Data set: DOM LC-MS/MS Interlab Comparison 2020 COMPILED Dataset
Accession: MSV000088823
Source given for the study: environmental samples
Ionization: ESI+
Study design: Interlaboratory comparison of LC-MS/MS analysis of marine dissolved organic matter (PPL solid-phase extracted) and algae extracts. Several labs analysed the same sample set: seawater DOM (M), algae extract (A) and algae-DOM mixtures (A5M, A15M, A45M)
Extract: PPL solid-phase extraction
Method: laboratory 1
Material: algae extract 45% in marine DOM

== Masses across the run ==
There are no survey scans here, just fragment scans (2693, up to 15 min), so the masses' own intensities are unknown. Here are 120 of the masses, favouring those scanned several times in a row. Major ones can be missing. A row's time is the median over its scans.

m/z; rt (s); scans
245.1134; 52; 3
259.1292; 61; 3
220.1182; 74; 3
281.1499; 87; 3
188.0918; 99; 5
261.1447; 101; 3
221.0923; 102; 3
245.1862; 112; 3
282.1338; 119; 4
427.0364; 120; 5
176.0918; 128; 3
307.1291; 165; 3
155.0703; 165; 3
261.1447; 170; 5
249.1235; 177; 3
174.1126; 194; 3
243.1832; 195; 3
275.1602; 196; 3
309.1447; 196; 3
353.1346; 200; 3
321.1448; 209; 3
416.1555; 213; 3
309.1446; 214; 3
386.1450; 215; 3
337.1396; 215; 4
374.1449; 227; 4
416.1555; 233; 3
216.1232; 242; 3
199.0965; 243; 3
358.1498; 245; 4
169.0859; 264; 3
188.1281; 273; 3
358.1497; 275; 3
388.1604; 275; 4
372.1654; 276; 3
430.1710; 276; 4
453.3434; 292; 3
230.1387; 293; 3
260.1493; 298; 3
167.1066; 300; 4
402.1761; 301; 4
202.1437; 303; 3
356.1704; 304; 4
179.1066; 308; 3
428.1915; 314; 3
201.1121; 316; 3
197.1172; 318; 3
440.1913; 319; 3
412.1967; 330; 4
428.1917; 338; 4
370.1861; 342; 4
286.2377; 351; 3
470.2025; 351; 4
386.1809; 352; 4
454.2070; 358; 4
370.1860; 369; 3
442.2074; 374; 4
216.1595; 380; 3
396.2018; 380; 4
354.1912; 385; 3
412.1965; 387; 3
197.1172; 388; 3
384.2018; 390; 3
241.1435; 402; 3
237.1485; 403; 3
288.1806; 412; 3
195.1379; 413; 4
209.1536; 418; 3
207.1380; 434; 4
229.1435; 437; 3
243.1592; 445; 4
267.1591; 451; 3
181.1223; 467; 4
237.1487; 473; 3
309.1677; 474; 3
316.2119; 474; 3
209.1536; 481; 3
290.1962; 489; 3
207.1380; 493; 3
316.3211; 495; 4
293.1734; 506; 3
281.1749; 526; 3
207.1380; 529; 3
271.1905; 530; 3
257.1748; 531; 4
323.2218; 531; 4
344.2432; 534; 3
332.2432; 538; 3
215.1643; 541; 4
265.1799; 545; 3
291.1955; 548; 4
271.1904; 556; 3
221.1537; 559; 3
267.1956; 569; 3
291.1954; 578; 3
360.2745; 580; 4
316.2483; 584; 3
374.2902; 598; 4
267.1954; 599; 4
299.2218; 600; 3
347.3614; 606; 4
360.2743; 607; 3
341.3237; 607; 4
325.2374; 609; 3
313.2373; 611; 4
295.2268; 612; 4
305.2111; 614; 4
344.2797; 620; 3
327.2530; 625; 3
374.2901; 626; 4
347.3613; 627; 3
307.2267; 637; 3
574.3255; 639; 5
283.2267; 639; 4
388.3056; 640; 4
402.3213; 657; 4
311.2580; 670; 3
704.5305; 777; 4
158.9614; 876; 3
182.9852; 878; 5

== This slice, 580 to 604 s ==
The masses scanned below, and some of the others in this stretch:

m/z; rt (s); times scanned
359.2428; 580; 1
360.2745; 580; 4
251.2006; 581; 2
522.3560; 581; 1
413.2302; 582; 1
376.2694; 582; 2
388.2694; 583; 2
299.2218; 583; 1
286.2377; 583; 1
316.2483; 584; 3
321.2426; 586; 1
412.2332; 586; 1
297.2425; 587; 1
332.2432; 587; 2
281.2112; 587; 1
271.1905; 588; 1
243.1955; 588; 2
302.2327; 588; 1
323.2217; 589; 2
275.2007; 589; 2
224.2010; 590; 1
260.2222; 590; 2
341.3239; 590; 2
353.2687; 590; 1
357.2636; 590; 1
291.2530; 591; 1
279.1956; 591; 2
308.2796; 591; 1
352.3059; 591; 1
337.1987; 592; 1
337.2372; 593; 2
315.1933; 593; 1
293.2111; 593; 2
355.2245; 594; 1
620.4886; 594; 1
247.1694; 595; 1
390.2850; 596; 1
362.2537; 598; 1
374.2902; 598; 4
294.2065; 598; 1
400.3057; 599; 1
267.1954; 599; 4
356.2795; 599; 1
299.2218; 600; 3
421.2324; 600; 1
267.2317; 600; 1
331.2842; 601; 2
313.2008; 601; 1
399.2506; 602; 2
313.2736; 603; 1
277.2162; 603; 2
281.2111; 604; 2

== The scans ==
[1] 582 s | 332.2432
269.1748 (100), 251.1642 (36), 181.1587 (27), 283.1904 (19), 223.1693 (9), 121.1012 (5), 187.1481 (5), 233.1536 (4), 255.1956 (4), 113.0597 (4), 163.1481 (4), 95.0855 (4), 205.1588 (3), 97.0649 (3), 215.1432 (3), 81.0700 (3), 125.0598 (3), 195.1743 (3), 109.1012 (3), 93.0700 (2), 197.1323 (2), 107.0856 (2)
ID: Composition C17H34NO5+; not identified further. Estimated probability 1.00.
Peak assignments: 181.1587: C12H21O+ | 187.1481: C14H19+ | 223.1693: C14H23O2+ | 233.1536: C15H21O2+ | 251.1642: C15H23O3+ | 269.1748: C15H25O4+ | 283.1904: C16H27O4+

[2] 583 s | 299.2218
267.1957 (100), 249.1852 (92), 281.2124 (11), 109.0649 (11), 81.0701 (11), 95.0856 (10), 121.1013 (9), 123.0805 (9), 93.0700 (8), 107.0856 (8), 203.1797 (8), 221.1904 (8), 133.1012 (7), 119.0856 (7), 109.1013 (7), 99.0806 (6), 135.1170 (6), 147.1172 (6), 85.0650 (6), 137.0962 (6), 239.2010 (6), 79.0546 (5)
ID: A weak lead: FA 16:2;O2 methyl ester, C17H30O4, [M+H]+. Estimated probability 0.54.
Peak assignments: 79.0546: C6H7+ | 81.0701: C6H9+ | 85.0650: C5H9O+ | 93.0700: C7H9+ | 95.0856: C7H11+ | 99.0806: C6H11O+ | 107.0856: C8H11+ | 109.0649: C7H9O+ | 109.1013: C8H13+ | 119.0856: C9H11+ | 123.0805: C8H11O+ | 133.1012: C10H13+ | 135.1170: C10H15+ | 137.0962: C9H13O+ | 147.1172: C11H15+ | 203.1797: C15H23+ | 221.1904: C15H25O+ (loss of C2H6O3) | 239.2010: C15H27O2+ (loss of C2H4O2) | 249.1852: C16H25O2+ | 267.1957: C16H27O3+ (loss of CH4O)

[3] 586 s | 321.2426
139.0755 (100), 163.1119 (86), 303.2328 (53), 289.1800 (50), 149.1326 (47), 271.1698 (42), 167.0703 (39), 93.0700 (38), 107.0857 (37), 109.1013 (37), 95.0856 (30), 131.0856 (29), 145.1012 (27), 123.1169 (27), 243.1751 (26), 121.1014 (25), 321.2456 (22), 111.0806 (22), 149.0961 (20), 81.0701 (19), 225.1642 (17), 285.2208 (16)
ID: Composition C20H33O3+; not identified further. Estimated probability 1.00.
Peak assignments: 81.0701: C6H9+ | 93.0700: C7H9+ | 95.0856: C7H11+ | 107.0857: C8H11+ | 109.1013: C8H13+ | 111.0806: C7H11O+ | 123.1169: C9H15+ | 131.0856: C10H11+ | 139.0755: C8H11O2+ | 145.1012: C11H13+ | 149.0961: C10H13O+ | 149.1326: C11H17+ | 163.1119: C11H15O+ | 167.0703: C9H11O3+ | 225.1642: C17H21+ | 243.1751: C17H23O+ | 285.2208: C20H29O+ (loss of 2 H2O) | 303.2328: C20H31O2+ (loss of H2O) | 321.2456: precursor

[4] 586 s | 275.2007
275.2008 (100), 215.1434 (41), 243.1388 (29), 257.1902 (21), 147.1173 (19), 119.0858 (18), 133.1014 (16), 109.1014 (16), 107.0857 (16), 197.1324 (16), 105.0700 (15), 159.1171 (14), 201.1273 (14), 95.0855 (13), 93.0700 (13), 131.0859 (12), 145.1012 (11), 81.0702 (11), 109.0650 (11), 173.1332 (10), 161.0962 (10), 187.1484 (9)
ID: Composition C18H27O2+; not identified further. Estimated probability 1.00.
Peak assignments: 81.0702: C6H9+ | 93.0700: C7H9+ | 95.0855: C7H11+ | 105.0700: C8H9+ | 107.0857: C8H11+ | 109.0650: C7H9O+ | 109.1014: C8H13+ | 119.0858: C9H11+ | 131.0859: C10H11+ | 133.1014: C10H13+ | 145.1012: C11H13+ | 147.1173: C11H15+ | 159.1171: C12H15+ | 161.0962: C11H13O+ | 173.1332: C13H17+ | 187.1484: C14H19+ (loss of C4H8O2) | 197.1324: C15H17+ | 201.1273: C14H17O+ (loss of C4H10O) | 215.1434: C15H19O+ (loss of C3H8O) | 257.1902: C18H25O+ (loss of H2O) | 275.2008: precursor

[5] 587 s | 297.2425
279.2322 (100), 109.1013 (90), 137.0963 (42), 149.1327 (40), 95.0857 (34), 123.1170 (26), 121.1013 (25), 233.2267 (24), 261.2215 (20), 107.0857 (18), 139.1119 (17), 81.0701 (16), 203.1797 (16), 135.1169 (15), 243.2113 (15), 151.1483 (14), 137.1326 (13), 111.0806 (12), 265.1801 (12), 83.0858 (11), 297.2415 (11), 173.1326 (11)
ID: Likely formula C18H32O3 ([M+H]+, ion C18H33O3+). Estimated probability 0.76.
Peak assignments: 81.0701: C6H9+ | 83.0858: C6H11+ | 95.0857: C7H11+ | 107.0857: C8H11+ | 109.1013: C8H13+ | 111.0806: C7H11O+ | 123.1170: C9H15+ | 135.1169: C10H15+ | 137.0963: C9H13O+ | 137.1326: C10H17+ | 139.1119: C9H15O+ | 149.1327: C11H17+ | 151.1483: C11H19+ | 203.1797: C15H23+ | 233.2267: C17H29+ (loss of CH2O2 + H2O) | 243.2113: C18H27+ (loss of 3 H2O) | 261.2215: C18H29O+ (loss of 2 H2O) | 279.2322: C18H31O2+ (loss of H2O) | 297.2415: precursor

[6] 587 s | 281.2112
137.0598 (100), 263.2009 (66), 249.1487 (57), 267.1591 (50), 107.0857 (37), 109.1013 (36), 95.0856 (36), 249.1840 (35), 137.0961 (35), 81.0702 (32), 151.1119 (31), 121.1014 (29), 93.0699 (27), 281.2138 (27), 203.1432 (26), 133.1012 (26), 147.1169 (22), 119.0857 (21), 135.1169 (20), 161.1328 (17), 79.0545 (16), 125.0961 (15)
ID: Comes out with scan 2, and together they fit one molecule, C17H30O4, as [M+H]+ there and [M+H-H2O]+ here. So this ion is probably C17H29O3+.
Peak assignments: 79.0545: C6H7+ | 81.0702: C6H9+ | 93.0699: C7H9+ | 95.0856: C7H11+ | 107.0857: C8H11+ | 109.1013: C8H13+ | 119.0857: C9H11+ | 125.0961: C8H13O+ | 133.1012: C10H13+ | 135.1169: C10H15+ | 137.0598: C8H9O2+ | 137.0961: C9H13O+ | 147.1169: C11H15+ | 151.1119: C10H15O+ | 161.1328: C12H17+ | 203.1432: C14H19O+ | 263.2009: C17H27O2+ (loss of H2O) | 281.2138: precursor

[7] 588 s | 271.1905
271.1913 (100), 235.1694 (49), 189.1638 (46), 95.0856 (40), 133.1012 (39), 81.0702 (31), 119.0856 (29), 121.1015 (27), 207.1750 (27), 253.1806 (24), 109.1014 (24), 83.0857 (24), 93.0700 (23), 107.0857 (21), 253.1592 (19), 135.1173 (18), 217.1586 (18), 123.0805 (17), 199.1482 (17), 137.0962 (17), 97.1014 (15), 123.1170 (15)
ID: Composition C15H27O4+; not identified further. Estimated probability 1.00. Class: Fatty Acyls.
Peak assignments: 81.0702: C6H9+ | 83.0857: C6H11+ | 93.0700: C7H9+ | 95.0856: C7H11+ | 97.1014: C7H13+ | 107.0857: C8H11+ | 109.1014: C8H13+ | 119.0856: C9H11+ | 123.0805: C8H11O+ | 123.1170: C9H15+ | 133.1012: C10H13+ | 135.1173: C10H15+ | 137.0962: C9H13O+ | 189.1638: C14H21+ | 199.1482: C15H19+ | 207.1750: C14H23O+ (loss of CH2O2 + H2O) | 217.1586: C15H21O+ (loss of 3 H2O) | 235.1694: C15H23O2+ (loss of 2 H2O) | 253.1806: C15H25O3+ (loss of H2O) | 271.1913: precursor

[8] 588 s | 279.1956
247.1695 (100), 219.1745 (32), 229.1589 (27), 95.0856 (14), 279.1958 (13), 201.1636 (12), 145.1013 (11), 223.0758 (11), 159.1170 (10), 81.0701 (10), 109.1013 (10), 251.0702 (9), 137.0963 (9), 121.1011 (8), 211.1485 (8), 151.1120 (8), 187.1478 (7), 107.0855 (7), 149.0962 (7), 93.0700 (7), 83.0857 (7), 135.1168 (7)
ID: Composition C17H27O3+; not identified further. Estimated probability 1.00.
Peak assignments: 81.0701: C6H9+ | 83.0857: C6H11+ | 93.0700: C7H9+ | 95.0856: C7H11+ | 107.0855: C8H11+ | 109.1013: C8H13+ | 135.1168: C10H15+ | 137.0963: C9H13O+ | 145.1013: C11H13+ | 149.0962: C10H13O+ | 151.1120: C10H15O+ | 159.1170: C12H15+ | 187.1478: C14H19+ (loss of C3H8O3) | 201.1636: C15H21+ (loss of C2H6O3) | 211.1485: C16H19+ | 219.1745: C15H23O+ (loss of C2H4O2) | 229.1589: C16H21O+ | 247.1695: C16H23O2+ (loss of CH4O) | 279.1958: precursor

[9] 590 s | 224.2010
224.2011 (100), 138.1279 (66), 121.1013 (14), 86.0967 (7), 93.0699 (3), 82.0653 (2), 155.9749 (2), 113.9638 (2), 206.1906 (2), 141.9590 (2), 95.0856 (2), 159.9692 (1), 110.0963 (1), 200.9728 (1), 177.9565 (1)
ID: Composition C14H26NO+; not identified further. Estimated probability 1.00.
Peak assignments: 86.0967: C5H12N+ | 93.0699: C7H9+ | 138.1279: C9H16N+ (loss of C5H10O) | 224.2011: precursor

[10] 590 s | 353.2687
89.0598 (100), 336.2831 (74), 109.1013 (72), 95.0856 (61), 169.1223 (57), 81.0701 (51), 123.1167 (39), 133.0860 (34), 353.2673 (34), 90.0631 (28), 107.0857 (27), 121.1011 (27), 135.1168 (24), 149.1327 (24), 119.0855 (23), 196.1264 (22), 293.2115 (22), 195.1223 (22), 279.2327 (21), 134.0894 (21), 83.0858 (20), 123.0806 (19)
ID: Likely formula C21H36O4 ([M+H]+, ion C21H37O4+). Estimated probability 1.00.
Peak assignments: 81.0701: C6H9+ | 83.0858: C6H11+ | 95.0856: C7H11+ | 107.0857: C8H11+ | 109.1013: C8H13+ | 119.0855: C9H11+ | 123.0806: C8H11O+ | 123.1167: C9H15+ | 135.1168: C10H15+ | 149.1327: C11H17+ | 169.1223: C10H17O2+ | 279.2327: C18H31O2+ (loss of C3H6O2) | 293.2115: C18H29O3+ (loss of C3H8O) | 353.2673: precursor

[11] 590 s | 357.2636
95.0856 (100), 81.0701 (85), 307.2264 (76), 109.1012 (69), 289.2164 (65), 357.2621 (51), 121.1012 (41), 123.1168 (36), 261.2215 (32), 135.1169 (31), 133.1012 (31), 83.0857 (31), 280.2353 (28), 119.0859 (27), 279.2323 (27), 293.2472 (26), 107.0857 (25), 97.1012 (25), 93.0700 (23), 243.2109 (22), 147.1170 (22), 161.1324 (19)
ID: Likely formula C20H36O5 ([M+H]+, ion C20H37O5+). Estimated probability 0.88.
Peak assignments: 81.0701: C6H9+ | 83.0857: C6H11+ | 93.0700: C7H9+ | 95.0856: C7H11+ | 97.1012: C7H13+ | 107.0857: C8H11+ | 109.1012: C8H13+ | 119.0859: C9H11+ | 123.1168: C9H15+ | 133.1012: C10H13+ | 135.1169: C10H15+ | 147.1170: C11H15+ | 161.1324: C12H17+ | 243.2109: C18H27+ | 261.2215: C18H29O+ | 279.2323: C18H31O2+ (loss of C2H6O3) | 289.2164: C19H29O2+ | 293.2472: C19H33O2+ (loss of CH2O2 + H2O) | 307.2264: C19H31O3+ | 357.2621: precursor

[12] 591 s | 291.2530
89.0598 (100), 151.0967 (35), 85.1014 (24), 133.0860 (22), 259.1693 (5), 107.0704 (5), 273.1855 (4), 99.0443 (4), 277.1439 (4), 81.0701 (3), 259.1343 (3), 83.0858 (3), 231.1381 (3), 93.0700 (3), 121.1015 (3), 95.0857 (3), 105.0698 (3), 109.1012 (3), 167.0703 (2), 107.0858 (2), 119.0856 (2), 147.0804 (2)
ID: Likely formula C16H34O4 ([M+H]+, ion C16H35O4+). Estimated probability 0.95. Class: Organooxygen compounds.
Peak assignments: 85.1014: C6H13+ | 107.0704: C4H11O3+ | 151.0967: C6H15O4+

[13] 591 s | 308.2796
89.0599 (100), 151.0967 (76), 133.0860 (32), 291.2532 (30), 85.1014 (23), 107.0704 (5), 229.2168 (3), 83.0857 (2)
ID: Appears at about the same time as scan 12, and together they fit one molecule, C16H34O4, as [M+H]+ there and [M+NH4]+ here. So this ion is probably C16H38NO4+.
Peak assignments: 85.1014: C6H13+ | 107.0704: C4H11O3+ | 151.0967: C6H15O4+ | 291.2532: C16H35O4+ (loss of NH3)
Possible structures for C16H34O4 [M+NH4]+ (probability): 2-[2-(2-decoxyethoxy)ethoxy]ethanol, CCCCCCCCCCOCCOCCOCCO, p=0.55 | 2-[2-[2-(8-methylnonoxy)ethoxy]ethoxy]ethanol, CC(C)CCCCCCCOCCOCCOCCO, p=0.11 | not listed, p=0.34

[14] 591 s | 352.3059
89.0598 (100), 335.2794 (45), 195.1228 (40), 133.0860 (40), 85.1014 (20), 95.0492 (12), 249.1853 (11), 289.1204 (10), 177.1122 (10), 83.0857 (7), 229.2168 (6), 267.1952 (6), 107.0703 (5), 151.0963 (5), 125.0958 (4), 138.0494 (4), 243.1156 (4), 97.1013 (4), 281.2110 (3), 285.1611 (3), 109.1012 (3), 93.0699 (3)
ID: Likely formula C18H38O5 ([M+NH4]+, ion C18H42NO5+). Estimated probability 0.95. Class: Organooxygen compounds.
Peak assignments: 83.0857: C6H11+ | 85.1014: C6H13+ | 95.0492: C6H7O+ | 107.0703: C4H11O3+ | 125.0958: C8H13O+ | 151.0963: C6H15O4+ | 195.1228: C8H19O5+ | 335.2794: C18H39O5+ (loss of NH3)
Possible structures for C18H38O5 [M+NH4]+ (probability): 2-[2-[2-(2-decoxyethoxy)ethoxy]ethoxy]ethanol, CCCCCCCCCCOCCOCCOCCOCCO, p=0.37 | 2-[2-[2-[2-(8-methylnonoxy)ethoxy]ethoxy]ethoxy]ethanol, CC(C)CCCCCCCOCCOCCOCCOCCO, p=0.05 | not listed, p=0.58

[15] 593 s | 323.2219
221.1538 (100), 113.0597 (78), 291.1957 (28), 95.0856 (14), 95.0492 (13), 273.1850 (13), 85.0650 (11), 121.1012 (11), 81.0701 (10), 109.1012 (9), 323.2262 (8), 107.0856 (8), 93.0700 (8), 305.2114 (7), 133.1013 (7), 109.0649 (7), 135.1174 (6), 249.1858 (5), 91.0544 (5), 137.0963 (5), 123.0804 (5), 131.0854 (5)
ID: Composition C19H31O4+; not identified further. Estimated probability 1.00.
Peak assignments: 81.0701: C6H9+ | 85.0650: C5H9O+ | 91.0544: C7H7+ | 93.0700: C7H9+ | 95.0492: C6H7O+ | 95.0856: C7H11+ | 107.0856: C8H11+ | 109.0649: C7H9O+ | 109.1012: C8H13+ | 113.0597: C6H9O2+ | 123.0804: C8H11O+ | 131.0854: C10H11+ | 133.1013: C10H13+ | 135.1174: C10H15+ | 137.0963: C9H13O+ | 221.1538: C14H21O2+ | 249.1858: C16H25O2+ (loss of C3H6O2) | 273.1850: C18H25O2+ | 291.1957: C18H27O3+ (loss of CH4O) | 305.2114: C19H29O3+ (loss of H2O)

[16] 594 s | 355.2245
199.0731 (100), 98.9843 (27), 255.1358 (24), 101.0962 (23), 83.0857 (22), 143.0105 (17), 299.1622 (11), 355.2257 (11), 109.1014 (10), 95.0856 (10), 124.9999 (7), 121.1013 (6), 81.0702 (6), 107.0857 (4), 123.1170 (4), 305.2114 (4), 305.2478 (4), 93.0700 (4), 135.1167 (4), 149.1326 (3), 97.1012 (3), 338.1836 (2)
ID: Likely formula C16H35O6P ([M+H]+, ion C16H36O6P+). Estimated probability 0.97. Class: Organic phosphoric acids and derivatives.
Peak assignments: 81.0702: C6H9+ | 83.0857: C6H11+ | 95.0856: C7H11+ | 98.9843: H4O4P+ | 101.0962: C6H13O+ | 107.0857: C8H11+ | 109.1014: C8H13+ | 123.1170: C9H15+ | 124.9999: C2H6O4P+ | 143.0105: C2H8O5P+ | 199.0731: C6H16O5P+ | 255.1358: C10H24O5P+ | 299.1622: C12H28O6P+ (loss of C4H8) | 355.2257: precursor
Possible structures for C16H35O6P [M+H]+ (probability): CCCCOCCOP(=O)(OCCCC)OCCOCCCC (in silico), p=0.22 | not listed, p=0.78

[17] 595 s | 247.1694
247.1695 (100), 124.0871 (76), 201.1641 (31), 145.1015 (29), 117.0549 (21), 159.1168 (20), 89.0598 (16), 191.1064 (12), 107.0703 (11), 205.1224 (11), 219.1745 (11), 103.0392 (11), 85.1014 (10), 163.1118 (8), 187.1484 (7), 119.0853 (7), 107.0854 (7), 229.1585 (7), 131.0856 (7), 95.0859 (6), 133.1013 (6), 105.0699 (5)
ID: Composition C16H23O2+; not identified further. Estimated probability 1.00.
Peak assignments: 85.1014: C6H13+ | 95.0859: C7H11+ | 105.0699: C8H9+ | 107.0854: C8H11+ | 119.0853: C9H11+ | 131.0856: C10H11+ | 133.1013: C10H13+ | 145.1015: C11H13+ | 159.1168: C12H15+ (loss of C4H8O2) | 163.1118: C11H15O+ (loss of C5H8O) | 187.1484: C14H19+ (loss of C2H4O2) | 191.1064: C12H15O2+ (loss of C4H8) | 201.1641: C15H21+ (loss of CH2O2) | 205.1224: C13H17O2+ (loss of C3H6) | 219.1745: C15H23O+ (loss of CO) | 229.1585: C16H21O+ (loss of H2O) | 247.1695: precursor

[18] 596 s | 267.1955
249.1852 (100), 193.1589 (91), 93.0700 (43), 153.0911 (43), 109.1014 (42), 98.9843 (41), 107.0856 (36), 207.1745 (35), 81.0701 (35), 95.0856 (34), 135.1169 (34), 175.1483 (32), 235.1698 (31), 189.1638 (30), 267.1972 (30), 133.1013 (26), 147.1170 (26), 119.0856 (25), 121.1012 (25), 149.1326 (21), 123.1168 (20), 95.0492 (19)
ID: Composition C16H27O3+; not identified further. May be an in-source fragment. Estimated probability 1.00.
Peak assignments: 81.0701: C6H9+ | 93.0700: C7H9+ | 95.0492: C6H7O+ | 95.0856: C7H11+ | 107.0856: C8H11+ | 109.1014: C8H13+ | 119.0856: C9H11+ | 123.1168: C9H15+ | 133.1013: C10H13+ | 135.1169: C10H15+ | 147.1170: C11H15+ | 149.1326: C11H17+ | 153.0911: C9H13O2+ | 175.1483: C13H19+ (loss of C3H8O3) | 189.1638: C14H21+ (loss of C2H6O3) | 193.1589: C13H21O+ (loss of C3H6O2) | 207.1745: C14H23O+ (loss of C2H4O2) | 235.1698: C15H23O2+ (loss of CH4O) | 249.1852: C16H25O2+ (loss of H2O) | 267.1972: precursor

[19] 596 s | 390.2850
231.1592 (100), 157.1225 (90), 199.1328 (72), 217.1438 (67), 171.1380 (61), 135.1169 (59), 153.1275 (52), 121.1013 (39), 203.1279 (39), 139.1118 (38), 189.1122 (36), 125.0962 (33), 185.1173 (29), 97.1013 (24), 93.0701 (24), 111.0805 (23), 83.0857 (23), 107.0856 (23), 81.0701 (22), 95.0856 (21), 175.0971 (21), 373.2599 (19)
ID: Likely formula C20H36O6 ([M+NH4]+, ion C20H40NO6+). Estimated probability 0.95.
Peak assignments: 81.0701: C6H9+ | 83.0857: C6H11+ | 93.0701: C7H9+ | 95.0856: C7H11+ | 97.1013: C7H13+ | 107.0856: C8H11+ | 111.0805: C7H11O+ | 125.0962: C8H13O+ | 135.1169: C10H15+ | 139.1118: C9H15O+ | 153.1275: C10H17O+ | 157.1225: C9H17O2+ | 171.1380: C10H19O2+ | 175.0971: C8H15O4+ | 185.1173: C10H17O3+ | 189.1122: C9H17O4+ | 199.1328: C11H19O3+ | 203.1279: C10H19O4+ | 217.1438: C11H21O4+ | 231.1592: C12H23O4+ | 373.2599: C20H37O6+ (loss of NH3)

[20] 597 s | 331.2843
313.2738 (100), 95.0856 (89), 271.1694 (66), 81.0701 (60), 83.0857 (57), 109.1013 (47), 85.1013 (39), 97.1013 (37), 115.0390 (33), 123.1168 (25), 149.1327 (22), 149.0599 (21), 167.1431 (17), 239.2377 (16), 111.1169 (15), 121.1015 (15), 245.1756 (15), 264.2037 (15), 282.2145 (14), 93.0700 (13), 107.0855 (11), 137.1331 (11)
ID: Probably MG 16:0, C19H38O4, as [M+H]+. Estimated probability 0.79.
Peak assignments: 81.0701: C6H9+ | 83.0857: C6H11+ | 85.1013: C6H13+ | 93.0700: C7H9+ | 95.0856: C7H11+ | 97.1013: C7H13+ | 107.0855: C8H11+ | 109.1013: C8H13+ | 111.1169: C8H15+ | 115.0390: C5H7O3+ | 123.1168: C9H15+ | 137.1331: C10H17+ | 149.1327: C11H17+ | 167.1431: C11H19O+ | 239.2377: C16H31O+ (loss of C3H8O3) | 245.1756: C13H25O4+ (loss of C6H14) | 313.2738: C19H37O3+ (loss of H2O)

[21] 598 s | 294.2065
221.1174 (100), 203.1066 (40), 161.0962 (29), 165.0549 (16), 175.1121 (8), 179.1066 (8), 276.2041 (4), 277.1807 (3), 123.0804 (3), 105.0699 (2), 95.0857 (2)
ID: Composition C17H28NO3+; not identified further. Estimated probability 1.00. Class: Benzene and substituted derivatives.
Peak assignments: 161.0962: C11H13O+ | 165.0549: C9H9O3+ | 175.1121: C12H15O+ | 179.1066: C11H15O2+ | 221.1174: C13H17O3+ (loss of C4H11N)

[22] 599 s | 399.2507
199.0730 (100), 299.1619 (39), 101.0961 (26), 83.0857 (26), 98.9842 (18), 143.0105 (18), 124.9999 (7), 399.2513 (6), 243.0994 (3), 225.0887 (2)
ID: [M+H]+, C18H39O7P, CCCCOCCOP(=O)(OCCOCCCC)OCCOCCCC, Tri(butoxyethyl)phosphate [level 2].
Peak assignments: 83.0857: C6H11+ | 98.9842: H4O4P+ | 101.0961: C6H13O+ | 124.9999: C2H6O4P+ | 143.0105: C2H8O5P+ | 199.0730: C6H16O5P+ | 225.0887: C8H18O5P+ | 243.0994: C8H20O6P+ | 299.1619: C12H28O6P+ | 399.2513: precursor

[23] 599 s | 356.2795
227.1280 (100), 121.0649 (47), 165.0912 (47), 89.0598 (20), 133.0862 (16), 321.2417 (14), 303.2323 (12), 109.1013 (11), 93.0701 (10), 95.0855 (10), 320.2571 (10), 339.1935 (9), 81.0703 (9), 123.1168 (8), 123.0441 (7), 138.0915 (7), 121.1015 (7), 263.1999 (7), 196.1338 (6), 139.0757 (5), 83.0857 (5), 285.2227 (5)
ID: Likely formula C20H34O4 ([M+NH4]+, ion C20H38NO4+). Estimated probability 0.92. Class: Benzene and substituted derivatives.
Peak assignments: 81.0703: C6H9+ | 83.0857: C6H11+ | 93.0701: C7H9+ | 95.0855: C7H11+ | 109.1013: C8H13+ | 121.0649: C8H9O+ | 123.0441: C7H7O2+ | 123.1168: C9H15+ | 139.0757: C8H11O2+ | 165.0912: C10H13O2+ | 196.1338: C11H18NO2+ | 227.1280: C12H19O4+ | 263.1999: C17H27O2+ | 303.2323: C20H31O2+ (loss of 2 H2O + NH3) | 321.2417: C20H33O3+ (loss of H2O + NH3)
Possible structures for C20H34O4 [M+NH4]+ (probability): CC(C)(C)CC(C)(C)c1ccc(OCCOCCOCCO)cc1, p=0.49 | not listed, p=0.51

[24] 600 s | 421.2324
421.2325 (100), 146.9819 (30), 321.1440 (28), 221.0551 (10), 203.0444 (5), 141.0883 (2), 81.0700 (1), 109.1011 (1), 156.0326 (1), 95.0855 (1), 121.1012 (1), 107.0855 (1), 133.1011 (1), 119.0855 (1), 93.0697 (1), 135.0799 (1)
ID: Comes out with scan 22, and together they fit one molecule, C18H39O7P, as [M+H]+ there and [M+Na]+ here. So this ion is probably C18H39NaO7P+.
Peak assignments: 141.0883: C6H14NaO2+ | 146.9819: C2H5NaO4P+ | 203.0444: C6H13NaO4P+ | 221.0551: C6H15NaO5P+ | 321.1440: C12H27NaO6P+ | 421.2325: precursor
Possible structures for C18H39O7P [M+Na]+ (probability): Tri(butoxyethyl)phosphate, CCCCOCCOP(=O)(OCCOCCCC)OCCOCCCC, p=0.17 | not listed, p=0.83

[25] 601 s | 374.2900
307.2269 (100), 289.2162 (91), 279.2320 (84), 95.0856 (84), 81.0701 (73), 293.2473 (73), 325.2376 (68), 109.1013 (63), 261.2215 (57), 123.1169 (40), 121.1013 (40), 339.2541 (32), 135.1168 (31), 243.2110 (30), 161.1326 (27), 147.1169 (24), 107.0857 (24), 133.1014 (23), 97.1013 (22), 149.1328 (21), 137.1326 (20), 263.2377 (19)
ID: Composition C20H40NO5+; not identified further. Estimated probability 1.00.
Peak assignments: 81.0701: C6H9+ | 95.0856: C7H11+ | 97.1013: C7H13+ | 107.0857: C8H11+ | 109.1013: C8H13+ | 123.1169: C9H15+ | 133.1014: C10H13+ | 135.1168: C10H15+ | 137.1326: C10H17+ | 147.1169: C11H15+ | 149.1328: C11H17+ | 161.1326: C12H17+ | 243.2110: C18H27+ | 261.2215: C18H29O+ | 263.2377: C18H31O+ | 279.2320: C18H31O2+ | 289.2162: C19H29O2+ | 293.2473: C19H33O2+ | 307.2269: C19H31O3+ | 325.2376: C19H33O4+ | 339.2541: C20H35O4+ (loss of H2O + NH3)

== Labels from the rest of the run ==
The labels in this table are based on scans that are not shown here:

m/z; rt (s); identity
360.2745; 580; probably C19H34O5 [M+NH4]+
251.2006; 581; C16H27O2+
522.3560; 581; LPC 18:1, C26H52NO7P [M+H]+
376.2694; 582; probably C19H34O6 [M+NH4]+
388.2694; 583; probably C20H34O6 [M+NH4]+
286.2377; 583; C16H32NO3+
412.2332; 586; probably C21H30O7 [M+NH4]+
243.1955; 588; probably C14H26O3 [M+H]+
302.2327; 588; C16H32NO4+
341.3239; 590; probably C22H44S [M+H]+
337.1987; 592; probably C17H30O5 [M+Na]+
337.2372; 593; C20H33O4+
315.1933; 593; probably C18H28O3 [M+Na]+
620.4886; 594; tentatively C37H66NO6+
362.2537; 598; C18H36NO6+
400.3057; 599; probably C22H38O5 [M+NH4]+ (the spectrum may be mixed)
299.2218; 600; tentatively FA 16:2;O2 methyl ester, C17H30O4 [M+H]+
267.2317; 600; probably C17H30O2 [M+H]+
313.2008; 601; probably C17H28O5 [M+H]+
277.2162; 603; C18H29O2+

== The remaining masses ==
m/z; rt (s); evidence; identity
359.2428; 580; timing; probably [M+H]+ of the molecule that gives 376.2694 (C19H34O6)
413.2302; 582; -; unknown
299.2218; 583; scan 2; tentatively FA 16:2;O2 methyl ester, C17H30O4 [M+H]+
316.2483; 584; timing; probably [M+NH4]+ of the molecule that gives 299.2218 (tentatively FA 16:2;O2 methyl ester)
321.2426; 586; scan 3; C20H33O3+
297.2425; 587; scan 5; probably C18H32O3 [M+H]+
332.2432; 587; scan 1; C17H34NO5+
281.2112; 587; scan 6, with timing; probably [M+H-H2O]+ of the molecule that gives 299.2218 (tentatively FA 16:2;O2 methyl ester)
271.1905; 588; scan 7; C15H27O4+
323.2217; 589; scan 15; C19H31O4+
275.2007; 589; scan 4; C18H27O2+
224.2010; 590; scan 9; C14H26NO+
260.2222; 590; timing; probably [M+NH4]+ of the molecule that gives 243.1955 (C14H26O3)
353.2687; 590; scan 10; probably C21H36O4 [M+H]+
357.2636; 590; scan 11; probably C20H36O5 [M+H]+
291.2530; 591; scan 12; probably C16H34O4 [M+H]+
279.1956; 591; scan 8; C17H27O3+
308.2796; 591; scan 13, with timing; probably [M+NH4]+ of the molecule that gives 291.2530 (C16H34O4)
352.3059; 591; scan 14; probably C18H38O5 [M+NH4]+
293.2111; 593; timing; probably [M+H]+ of the molecule that gives 315.1933 (C18H28O3)
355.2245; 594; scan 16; probably C16H35O6P [M+H]+
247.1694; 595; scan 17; C16H23O2+
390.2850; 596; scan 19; probably C20H36O6 [M+NH4]+
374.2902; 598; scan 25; C20H40NO5+
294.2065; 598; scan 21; C17H28NO3+
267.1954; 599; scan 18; C16H27O3+
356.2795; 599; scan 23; probably C20H34O4 [M+NH4]+
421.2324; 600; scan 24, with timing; probably [M+Na]+ of the molecule that gives 399.2506 (putatively Tri(butoxyethyl)phosphate), usually a lab contaminant
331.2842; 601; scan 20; likely MG 16:0, C19H38O4 [M+H]+
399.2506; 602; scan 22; putatively Tri(butoxyethyl)phosphate, C18H39O7P [M+H]+, usually a lab contaminant
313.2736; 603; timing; probably [M+H-H2O]+ of the molecule that gives 331.2842 (likely MG 16:0)
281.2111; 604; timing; probably [M+H-H2O]+ of the molecule that gives 299.2218 (tentatively FA 16:2;O2 methyl ester)

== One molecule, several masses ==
- At 582 s, 2 masses probably come from one molecule, C19H34O6: 376.2694 [M+NH4]+ and 359.2428 [M+H]+.
- At 583 s, 3 masses probably come from one molecule, tentatively FA 16:2;O2 methyl ester (C17H30O4): 299.2218 [M+H]+, 316.2483 [M+NH4]+ and 281.2112 [M+H-H2O]+.
- At 588 s, 2 masses probably come from one molecule, C14H26O3: 243.1955 [M+H]+ and 260.2222 [M+NH4]+.
- At 591 s, 2 masses probably come from one molecule, C16H34O4: 291.2530 [M+H]+ and 308.2796 [M+NH4]+.
- At 593 s, 2 masses probably come from one molecule, C18H28O3: 315.1933 [M+Na]+ and 293.2111 [M+H]+.
- At 600 s, 2 masses probably come from one molecule, tentatively FA 16:2;O2 methyl ester (C17H30O4): 299.2218 [M+H]+ and 281.2111 [M+H-H2O]+.
- At 601 s, 2 masses probably come from one molecule, likely MG 16:0 (C19H38O4): 331.2842 [M+H]+ and 313.2736 [M+H-H2O]+.
- At 602 s, 2 masses probably come from one molecule, putatively Tri(butoxyethyl)phosphate (C18H39O7P), usually a lab contaminant: 399.2506 [M+H]+ and 421.2324 [M+Na]+.